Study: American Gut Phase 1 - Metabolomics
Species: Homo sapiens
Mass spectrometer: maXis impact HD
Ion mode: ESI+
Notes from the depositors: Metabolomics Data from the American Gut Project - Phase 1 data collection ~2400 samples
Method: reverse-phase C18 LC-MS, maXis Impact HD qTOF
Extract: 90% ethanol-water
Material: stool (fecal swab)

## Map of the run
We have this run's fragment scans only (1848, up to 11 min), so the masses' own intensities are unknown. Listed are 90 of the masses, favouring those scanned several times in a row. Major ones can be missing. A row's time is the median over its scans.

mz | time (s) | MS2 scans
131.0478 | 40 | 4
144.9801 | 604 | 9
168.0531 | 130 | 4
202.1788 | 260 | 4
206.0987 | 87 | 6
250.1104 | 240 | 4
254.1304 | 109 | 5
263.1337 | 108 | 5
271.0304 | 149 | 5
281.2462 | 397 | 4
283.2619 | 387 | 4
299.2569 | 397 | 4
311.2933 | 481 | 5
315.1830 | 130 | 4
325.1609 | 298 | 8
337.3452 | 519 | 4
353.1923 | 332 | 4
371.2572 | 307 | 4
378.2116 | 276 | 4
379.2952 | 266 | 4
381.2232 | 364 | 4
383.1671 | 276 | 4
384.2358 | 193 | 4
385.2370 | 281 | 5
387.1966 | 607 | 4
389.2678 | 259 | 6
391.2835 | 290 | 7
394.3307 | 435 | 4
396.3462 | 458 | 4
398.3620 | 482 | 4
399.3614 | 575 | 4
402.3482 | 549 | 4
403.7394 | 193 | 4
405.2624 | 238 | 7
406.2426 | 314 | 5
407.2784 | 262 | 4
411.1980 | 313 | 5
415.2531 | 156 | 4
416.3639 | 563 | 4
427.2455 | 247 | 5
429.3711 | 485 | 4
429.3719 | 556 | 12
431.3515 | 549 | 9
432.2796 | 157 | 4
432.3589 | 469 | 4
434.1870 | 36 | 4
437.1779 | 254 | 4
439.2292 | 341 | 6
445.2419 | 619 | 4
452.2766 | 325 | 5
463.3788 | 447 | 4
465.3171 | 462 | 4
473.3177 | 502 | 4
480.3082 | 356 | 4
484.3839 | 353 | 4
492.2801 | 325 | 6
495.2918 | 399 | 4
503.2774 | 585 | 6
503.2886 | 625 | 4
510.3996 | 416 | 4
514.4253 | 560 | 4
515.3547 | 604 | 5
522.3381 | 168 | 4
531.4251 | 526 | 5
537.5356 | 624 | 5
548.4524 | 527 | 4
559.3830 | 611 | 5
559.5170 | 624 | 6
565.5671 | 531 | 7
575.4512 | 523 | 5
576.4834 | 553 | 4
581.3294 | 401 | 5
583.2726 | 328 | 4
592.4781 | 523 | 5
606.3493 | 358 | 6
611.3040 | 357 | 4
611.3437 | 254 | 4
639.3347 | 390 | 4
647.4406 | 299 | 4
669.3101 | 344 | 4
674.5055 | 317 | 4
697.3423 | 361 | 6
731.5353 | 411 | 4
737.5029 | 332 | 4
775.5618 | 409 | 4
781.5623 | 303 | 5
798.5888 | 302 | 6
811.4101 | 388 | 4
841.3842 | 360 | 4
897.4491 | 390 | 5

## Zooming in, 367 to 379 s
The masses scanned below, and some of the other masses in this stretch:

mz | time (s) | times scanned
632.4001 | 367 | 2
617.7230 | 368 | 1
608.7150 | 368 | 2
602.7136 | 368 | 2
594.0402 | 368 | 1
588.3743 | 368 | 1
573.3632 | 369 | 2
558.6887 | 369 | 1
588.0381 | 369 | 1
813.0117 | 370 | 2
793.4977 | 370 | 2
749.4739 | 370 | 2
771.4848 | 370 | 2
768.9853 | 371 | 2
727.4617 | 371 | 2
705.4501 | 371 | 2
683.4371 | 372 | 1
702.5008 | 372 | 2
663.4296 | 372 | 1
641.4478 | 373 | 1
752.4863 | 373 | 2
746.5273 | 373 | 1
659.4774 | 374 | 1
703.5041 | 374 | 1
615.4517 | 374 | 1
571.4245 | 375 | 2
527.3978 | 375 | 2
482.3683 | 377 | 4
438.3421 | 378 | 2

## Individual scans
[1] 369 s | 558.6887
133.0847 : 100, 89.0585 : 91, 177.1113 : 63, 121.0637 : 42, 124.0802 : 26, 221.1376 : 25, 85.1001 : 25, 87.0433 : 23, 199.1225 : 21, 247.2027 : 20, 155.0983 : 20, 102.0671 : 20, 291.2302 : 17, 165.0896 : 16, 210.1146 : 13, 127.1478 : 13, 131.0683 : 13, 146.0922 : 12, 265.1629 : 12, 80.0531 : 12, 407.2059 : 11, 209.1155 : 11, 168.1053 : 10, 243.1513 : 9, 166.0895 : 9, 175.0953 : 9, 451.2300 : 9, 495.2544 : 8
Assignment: Fragments with one fitting formula: 127.1478 C9H19+, 89.0585 C4H9O2+, 87.0433 C4H7O2+, 85.1001 C6H13+. Possible markers: 89.0585 (polyethylene glycol unit). Formula: undetermined. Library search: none.

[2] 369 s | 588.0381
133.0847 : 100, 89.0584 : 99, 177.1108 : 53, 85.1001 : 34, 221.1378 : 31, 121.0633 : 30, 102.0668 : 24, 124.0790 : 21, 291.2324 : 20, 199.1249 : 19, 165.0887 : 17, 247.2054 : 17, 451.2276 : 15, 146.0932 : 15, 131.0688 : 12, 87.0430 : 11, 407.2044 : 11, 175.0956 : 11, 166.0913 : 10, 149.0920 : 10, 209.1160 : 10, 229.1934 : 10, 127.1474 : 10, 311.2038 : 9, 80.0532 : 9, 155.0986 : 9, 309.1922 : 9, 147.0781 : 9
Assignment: Fragments with one fitting formula: 127.1474 C9H19+, 89.0584 C4H9O2+, 87.0430 C4H7O2+, 85.1001 C6H13+. Possible markers: 89.0584 (polyethylene glycol unit). Formula: undetermined. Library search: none.

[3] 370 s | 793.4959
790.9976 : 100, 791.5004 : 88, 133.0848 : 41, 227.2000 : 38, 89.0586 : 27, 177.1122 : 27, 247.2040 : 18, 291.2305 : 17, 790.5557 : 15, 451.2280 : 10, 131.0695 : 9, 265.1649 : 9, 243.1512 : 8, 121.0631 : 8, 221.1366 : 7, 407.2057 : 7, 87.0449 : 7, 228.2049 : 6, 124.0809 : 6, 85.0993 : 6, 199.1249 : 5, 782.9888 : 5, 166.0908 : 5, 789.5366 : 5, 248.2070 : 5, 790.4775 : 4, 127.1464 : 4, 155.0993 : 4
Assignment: Fragments with one fitting formula: 131.0695 C6H11O3+, 89.0586 C4H9O2+. Possible markers: 89.0586 (polyethylene glycol unit). Formula: undetermined. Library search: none.

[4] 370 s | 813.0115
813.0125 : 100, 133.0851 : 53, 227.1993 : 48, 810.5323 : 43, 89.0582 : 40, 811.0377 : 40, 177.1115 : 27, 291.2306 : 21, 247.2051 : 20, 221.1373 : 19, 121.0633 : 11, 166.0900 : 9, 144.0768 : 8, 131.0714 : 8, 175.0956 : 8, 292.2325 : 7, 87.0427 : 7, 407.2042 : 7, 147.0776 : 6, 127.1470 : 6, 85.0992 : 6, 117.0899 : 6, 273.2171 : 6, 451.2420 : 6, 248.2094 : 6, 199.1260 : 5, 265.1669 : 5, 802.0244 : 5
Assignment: Fragments with one fitting formula: 133.0851 C6H13O3+, 127.1470 C9H19+, 89.0582 C4H9O2+, 87.0427 C4H7O2+. Possible markers: 133.0851 (polyethylene glycol unit), 89.0582 (polyethylene glycol unit). Formula: undetermined. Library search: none.

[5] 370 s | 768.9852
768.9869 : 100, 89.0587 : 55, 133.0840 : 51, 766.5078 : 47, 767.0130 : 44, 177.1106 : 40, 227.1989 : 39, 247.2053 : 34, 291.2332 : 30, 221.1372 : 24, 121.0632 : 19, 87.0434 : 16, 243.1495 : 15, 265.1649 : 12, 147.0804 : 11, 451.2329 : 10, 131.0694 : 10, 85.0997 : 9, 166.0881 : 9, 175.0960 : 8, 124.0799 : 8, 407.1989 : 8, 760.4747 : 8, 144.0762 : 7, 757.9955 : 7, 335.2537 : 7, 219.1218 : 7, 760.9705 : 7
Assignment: Fragments with one fitting formula: 131.0694 C6H11O3+, 89.0587 C4H9O2+, 87.0434 C4H7O2+, 85.0997 C6H13+. Possible markers: 89.0587 (polyethylene glycol unit). Formula: undetermined. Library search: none.

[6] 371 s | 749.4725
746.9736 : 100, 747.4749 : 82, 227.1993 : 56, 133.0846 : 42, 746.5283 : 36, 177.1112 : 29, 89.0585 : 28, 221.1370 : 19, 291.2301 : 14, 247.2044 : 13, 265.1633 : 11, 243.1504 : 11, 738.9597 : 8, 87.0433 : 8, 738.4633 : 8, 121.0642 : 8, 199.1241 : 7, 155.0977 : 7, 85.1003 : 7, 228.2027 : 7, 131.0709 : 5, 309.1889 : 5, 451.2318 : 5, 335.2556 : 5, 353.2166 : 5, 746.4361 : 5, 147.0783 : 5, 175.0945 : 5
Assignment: Fragments with one fitting formula: 121.0642 C8H9O+, 89.0585 C4H9O2+, 87.0433 C4H7O2+, 85.1003 C6H13+. Possible markers: 89.0585 (polyethylene glycol unit). Formula: undetermined. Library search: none.

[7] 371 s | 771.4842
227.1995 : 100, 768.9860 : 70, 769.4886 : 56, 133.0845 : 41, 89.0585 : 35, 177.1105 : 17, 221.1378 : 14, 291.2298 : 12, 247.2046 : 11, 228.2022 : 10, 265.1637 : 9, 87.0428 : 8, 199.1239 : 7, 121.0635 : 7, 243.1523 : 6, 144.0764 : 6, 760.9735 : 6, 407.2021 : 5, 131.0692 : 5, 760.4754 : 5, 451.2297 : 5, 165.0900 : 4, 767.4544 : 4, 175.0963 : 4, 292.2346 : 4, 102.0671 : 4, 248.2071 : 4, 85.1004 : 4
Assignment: C39H72NaO13+; most likely C39H72O13 as [M+Na]+. No structure assigned. This scan alone may not settle the call.
Structure candidates for C39H72O13 [M+Na]+, most likely first:
  CCCCCCCCCc1ccc(OCCOCCOCCOCCOCCOCCOCCOCCOCCOCCOCCOCCO)cc1, p=0.30
  CCCCCCC(C)(C)c1ccc(OCCOCCOCCOCCOCCOCCOCCOCCOCCOCCOCCOCCO)cc1, p=0.05
  none of these, p=0.65
Annotated peaks:
  291.2298: C19H31O2+
  265.1637: C12H25O6+
  247.2046: C17H27O+
  227.1995: C14H27O2+
  177.1105: C8H17O4+
  165.0900: C10H13O2+
  133.0845: C6H13O3+
  131.0692: C6H11O3+
  121.0635: C8H9O+
  89.0585: C4H9O2+
  87.0428: C4H7O2+

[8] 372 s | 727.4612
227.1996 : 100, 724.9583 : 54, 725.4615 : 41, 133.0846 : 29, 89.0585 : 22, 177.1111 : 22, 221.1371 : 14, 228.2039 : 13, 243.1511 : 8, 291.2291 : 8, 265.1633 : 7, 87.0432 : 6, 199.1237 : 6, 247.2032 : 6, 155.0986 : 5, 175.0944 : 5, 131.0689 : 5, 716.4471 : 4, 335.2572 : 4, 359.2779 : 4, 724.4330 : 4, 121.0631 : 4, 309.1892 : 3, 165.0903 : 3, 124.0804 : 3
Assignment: Fragments with one fitting formula: 89.0585 C4H9O2+, 87.0432 C4H7O2+. Possible markers: 89.0585 (polyethylene glycol unit). Formula: undetermined. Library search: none.

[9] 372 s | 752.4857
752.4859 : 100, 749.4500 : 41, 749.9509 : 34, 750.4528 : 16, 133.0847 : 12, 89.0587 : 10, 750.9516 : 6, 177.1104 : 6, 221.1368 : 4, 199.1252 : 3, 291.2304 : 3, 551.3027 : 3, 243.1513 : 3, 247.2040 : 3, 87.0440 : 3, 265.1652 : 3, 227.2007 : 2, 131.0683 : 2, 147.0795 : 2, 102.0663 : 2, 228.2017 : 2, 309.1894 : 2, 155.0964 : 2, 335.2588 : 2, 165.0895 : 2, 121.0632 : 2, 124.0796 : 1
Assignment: Fragments with one fitting formula: 89.0587 C4H9O2+, 87.0440 C4H7O2+. Possible markers: 89.0587 (polyethylene glycol unit). Formula: undetermined. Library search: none.

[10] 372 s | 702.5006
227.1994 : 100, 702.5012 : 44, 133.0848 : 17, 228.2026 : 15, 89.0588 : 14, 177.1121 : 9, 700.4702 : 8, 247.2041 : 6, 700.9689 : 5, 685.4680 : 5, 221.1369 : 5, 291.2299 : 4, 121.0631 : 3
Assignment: [M+NH4]+ of C34H68O13; probably CCCCCCCCCCCC(=O)OCCOCCOCCOCCOCCOCCOCCOCCOCCOCCOCCO or a near isomer. Class: Fatty Acyls.
Annotated peaks:
  702.5012: C34H72NO13+ precursor
  685.4680: C34H69O13+ (loss of NH3)
  291.2299: C19H31O2+
  247.2041: C17H27O+
  227.1994: C14H27O2+
  221.1369: C10H21O5+
  133.0848: C6H13O3+
  89.0588: C4H9O2+

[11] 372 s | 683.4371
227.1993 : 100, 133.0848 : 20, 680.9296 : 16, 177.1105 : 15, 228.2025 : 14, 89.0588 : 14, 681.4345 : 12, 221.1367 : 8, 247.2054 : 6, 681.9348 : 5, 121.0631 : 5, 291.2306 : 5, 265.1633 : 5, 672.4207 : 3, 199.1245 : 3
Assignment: Best ion formula, uncertain: C35H64NaO11+. This scan alone may not settle the call.
Structure candidates for C35H64O11 [M+Na]+, most likely first:
  CCCCCCCCCc1ccc(OCCOCCOCCOCCOCCOCCOCCOCCOCCOCCO)cc1, p=0.13
  CC(C)(C)CC(C)(C)c1ccc(OCCOCCCOCCOCCOCCOCCOCCOCCOCCOCCO)cc1 (in silico), p=0.05
  CCCCCCCCCc1ccccc1OCCOCCOCCOCCOCCOCCOCCOCCOCCOCCO, p=0.04
  none of these, p=0.78
Annotated peaks:
  291.2306: C19H31O2+
  265.1633: C12H25O6+
  227.1993: C14H27O2+
  221.1367: C10H21O5+
  177.1105: C8H17O4+
  133.0848: C6H13O3+
  121.0631: C8H9O+
  89.0588: C4H9O2+

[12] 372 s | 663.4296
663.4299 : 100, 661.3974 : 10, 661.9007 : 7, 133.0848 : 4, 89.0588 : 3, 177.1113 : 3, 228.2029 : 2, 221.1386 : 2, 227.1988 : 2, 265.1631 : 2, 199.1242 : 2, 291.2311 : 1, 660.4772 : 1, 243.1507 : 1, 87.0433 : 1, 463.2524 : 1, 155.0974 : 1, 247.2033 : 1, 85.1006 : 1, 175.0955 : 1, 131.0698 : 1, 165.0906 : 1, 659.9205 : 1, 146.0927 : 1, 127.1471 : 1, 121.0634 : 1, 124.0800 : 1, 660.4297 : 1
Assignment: Fragments with one fitting formula: 133.0848 C6H13O3+, 131.0698 C6H11O3+, 127.1471 C9H19+, 89.0588 C4H9O2+, 87.0433 C4H7O2+, 85.1006 C6H13+. Possible markers: 133.0848 (polyethylene glycol unit), 89.0588 (polyethylene glycol unit). Formula: undetermined. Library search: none.

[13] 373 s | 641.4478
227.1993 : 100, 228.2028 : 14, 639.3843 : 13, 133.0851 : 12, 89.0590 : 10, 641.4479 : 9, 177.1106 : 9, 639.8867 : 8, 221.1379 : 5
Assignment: [M+H]+ of C32H64O12; probably CCCCCCCCCCCC(=O)OCCOCCOCCOCCOCCOCCOCCOCCOCCOCCO or a near isomer. Class: Fatty Acyls.
Annotated peaks:
  641.4479: C32H65O12+ precursor
  227.1993: C14H27O2+
  177.1106: C8H17O4+
  133.0851: C6H13O3+
  89.0590: C4H9O2+

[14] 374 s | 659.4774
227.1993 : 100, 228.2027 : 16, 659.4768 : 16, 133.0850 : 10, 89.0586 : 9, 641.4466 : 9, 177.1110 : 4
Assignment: Fragments with one fitting formula: 133.0850 C6H13O3+, 89.0586 C4H9O2+. Formula: undetermined. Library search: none.

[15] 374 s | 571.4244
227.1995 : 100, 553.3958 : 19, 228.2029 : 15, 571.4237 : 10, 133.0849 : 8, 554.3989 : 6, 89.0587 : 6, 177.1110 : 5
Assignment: Fragments with one fitting formula: 133.0849 C6H13O3+, 89.0587 C4H9O2+. Formula: undetermined. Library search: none.

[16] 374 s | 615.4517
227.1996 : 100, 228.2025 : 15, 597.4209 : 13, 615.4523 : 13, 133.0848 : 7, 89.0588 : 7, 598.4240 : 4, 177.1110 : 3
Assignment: Fragments with one fitting formula: 133.0848 C6H13O3+, 89.0588 C4H9O2+. Formula: undetermined. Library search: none.

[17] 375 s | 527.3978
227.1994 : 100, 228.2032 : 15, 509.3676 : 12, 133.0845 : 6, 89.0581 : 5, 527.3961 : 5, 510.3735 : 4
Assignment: Ranked ion formulas (unconfirmed): C28H55N4O3S+ 0.14. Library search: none.

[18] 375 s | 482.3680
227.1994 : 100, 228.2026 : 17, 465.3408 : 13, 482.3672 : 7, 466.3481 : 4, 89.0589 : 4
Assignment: [M+NH4]+ of C24H48O8; probably CCCCCCCCCCCC(=O)OCCOCCOCCOCCOCCOCCO or a near isomer. Class: Fatty Acyls.
Annotated peaks:
  482.3672: C24H52NO8+ precursor
  465.3408: C24H49O8+ (loss of NH3)
  227.1994: C14H27O2+

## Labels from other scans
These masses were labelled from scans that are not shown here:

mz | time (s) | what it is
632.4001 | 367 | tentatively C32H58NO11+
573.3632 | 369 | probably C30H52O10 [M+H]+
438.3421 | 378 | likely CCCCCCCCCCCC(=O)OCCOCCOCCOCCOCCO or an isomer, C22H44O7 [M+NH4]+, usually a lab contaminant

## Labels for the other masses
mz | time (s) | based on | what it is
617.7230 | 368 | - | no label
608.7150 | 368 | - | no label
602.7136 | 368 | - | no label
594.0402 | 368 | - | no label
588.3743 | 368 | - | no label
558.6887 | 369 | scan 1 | no label
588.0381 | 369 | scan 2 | no label
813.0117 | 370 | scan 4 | no label
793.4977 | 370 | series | probably an ethoxylated polymer, one of a series 44.026 Da apart in neutral mass
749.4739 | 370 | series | probably an ethoxylated polymer, one of a series 44.026 Da apart in neutral mass
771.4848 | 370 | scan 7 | probably C39H72O13 [M+Na]+, in a PEG-type series, so probably a contaminant
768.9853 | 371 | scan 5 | no label
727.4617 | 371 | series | probably an ethoxylated polymer, one of a series 44.026 Da apart in neutral mass
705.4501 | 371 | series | probably an ethoxylated polymer, one of a series 44.026 Da apart in neutral mass
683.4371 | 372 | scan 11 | tentatively C35H64NaO11+, in a PEG-type series, so probably a contaminant
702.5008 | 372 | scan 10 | likely CCCCCCCCCCCC(=O)OCCOCCOCCOCCOCCOCCOCCOCCOCCOCCOCCO or an isomer, C34H68O13 [M+NH4]+, usually a lab contaminant
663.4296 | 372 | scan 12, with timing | probably [M+Na]+ of the molecule that gives 641.4478 (C32H64O12), usually a lab contaminant
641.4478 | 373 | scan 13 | likely CCCCCCCCCCCC(=O)OCCOCCOCCOCCOCCOCCOCCOCCOCCOCCO or an isomer, C32H64O12 [M+H]+, usually a lab contaminant
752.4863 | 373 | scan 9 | no label
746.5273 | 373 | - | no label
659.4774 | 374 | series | probably an ethoxylated polymer, one of a series 44.026 Da apart in neutral mass
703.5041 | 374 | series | probably an ethoxylated polymer, one of a series 44.026 Da apart in neutral mass
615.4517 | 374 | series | probably an ethoxylated polymer, one of a series 44.026 Da apart in neutral mass
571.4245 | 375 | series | probably an ethoxylated polymer, one of a series 44.026 Da apart in neutral mass
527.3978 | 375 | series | probably an ethoxylated polymer, one of a series 44.026 Da apart in neutral mass
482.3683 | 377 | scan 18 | likely CCCCCCCCCCCC(=O)OCCOCCOCCOCCOCCOCCO or an isomer, C24H48O8 [M+NH4]+, usually a lab contaminant

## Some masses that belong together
- At 373 s, 2 masses probably come from one molecule, likely CCCCCCCCCCCC(=O)OCCOCCOCCOCCOCCOCCOCCOCCOCCOCCO or an isomer (C32H64O12), usually a lab contaminant: 641.4478 [M+H]+ and 663.4296 [M+Na]+.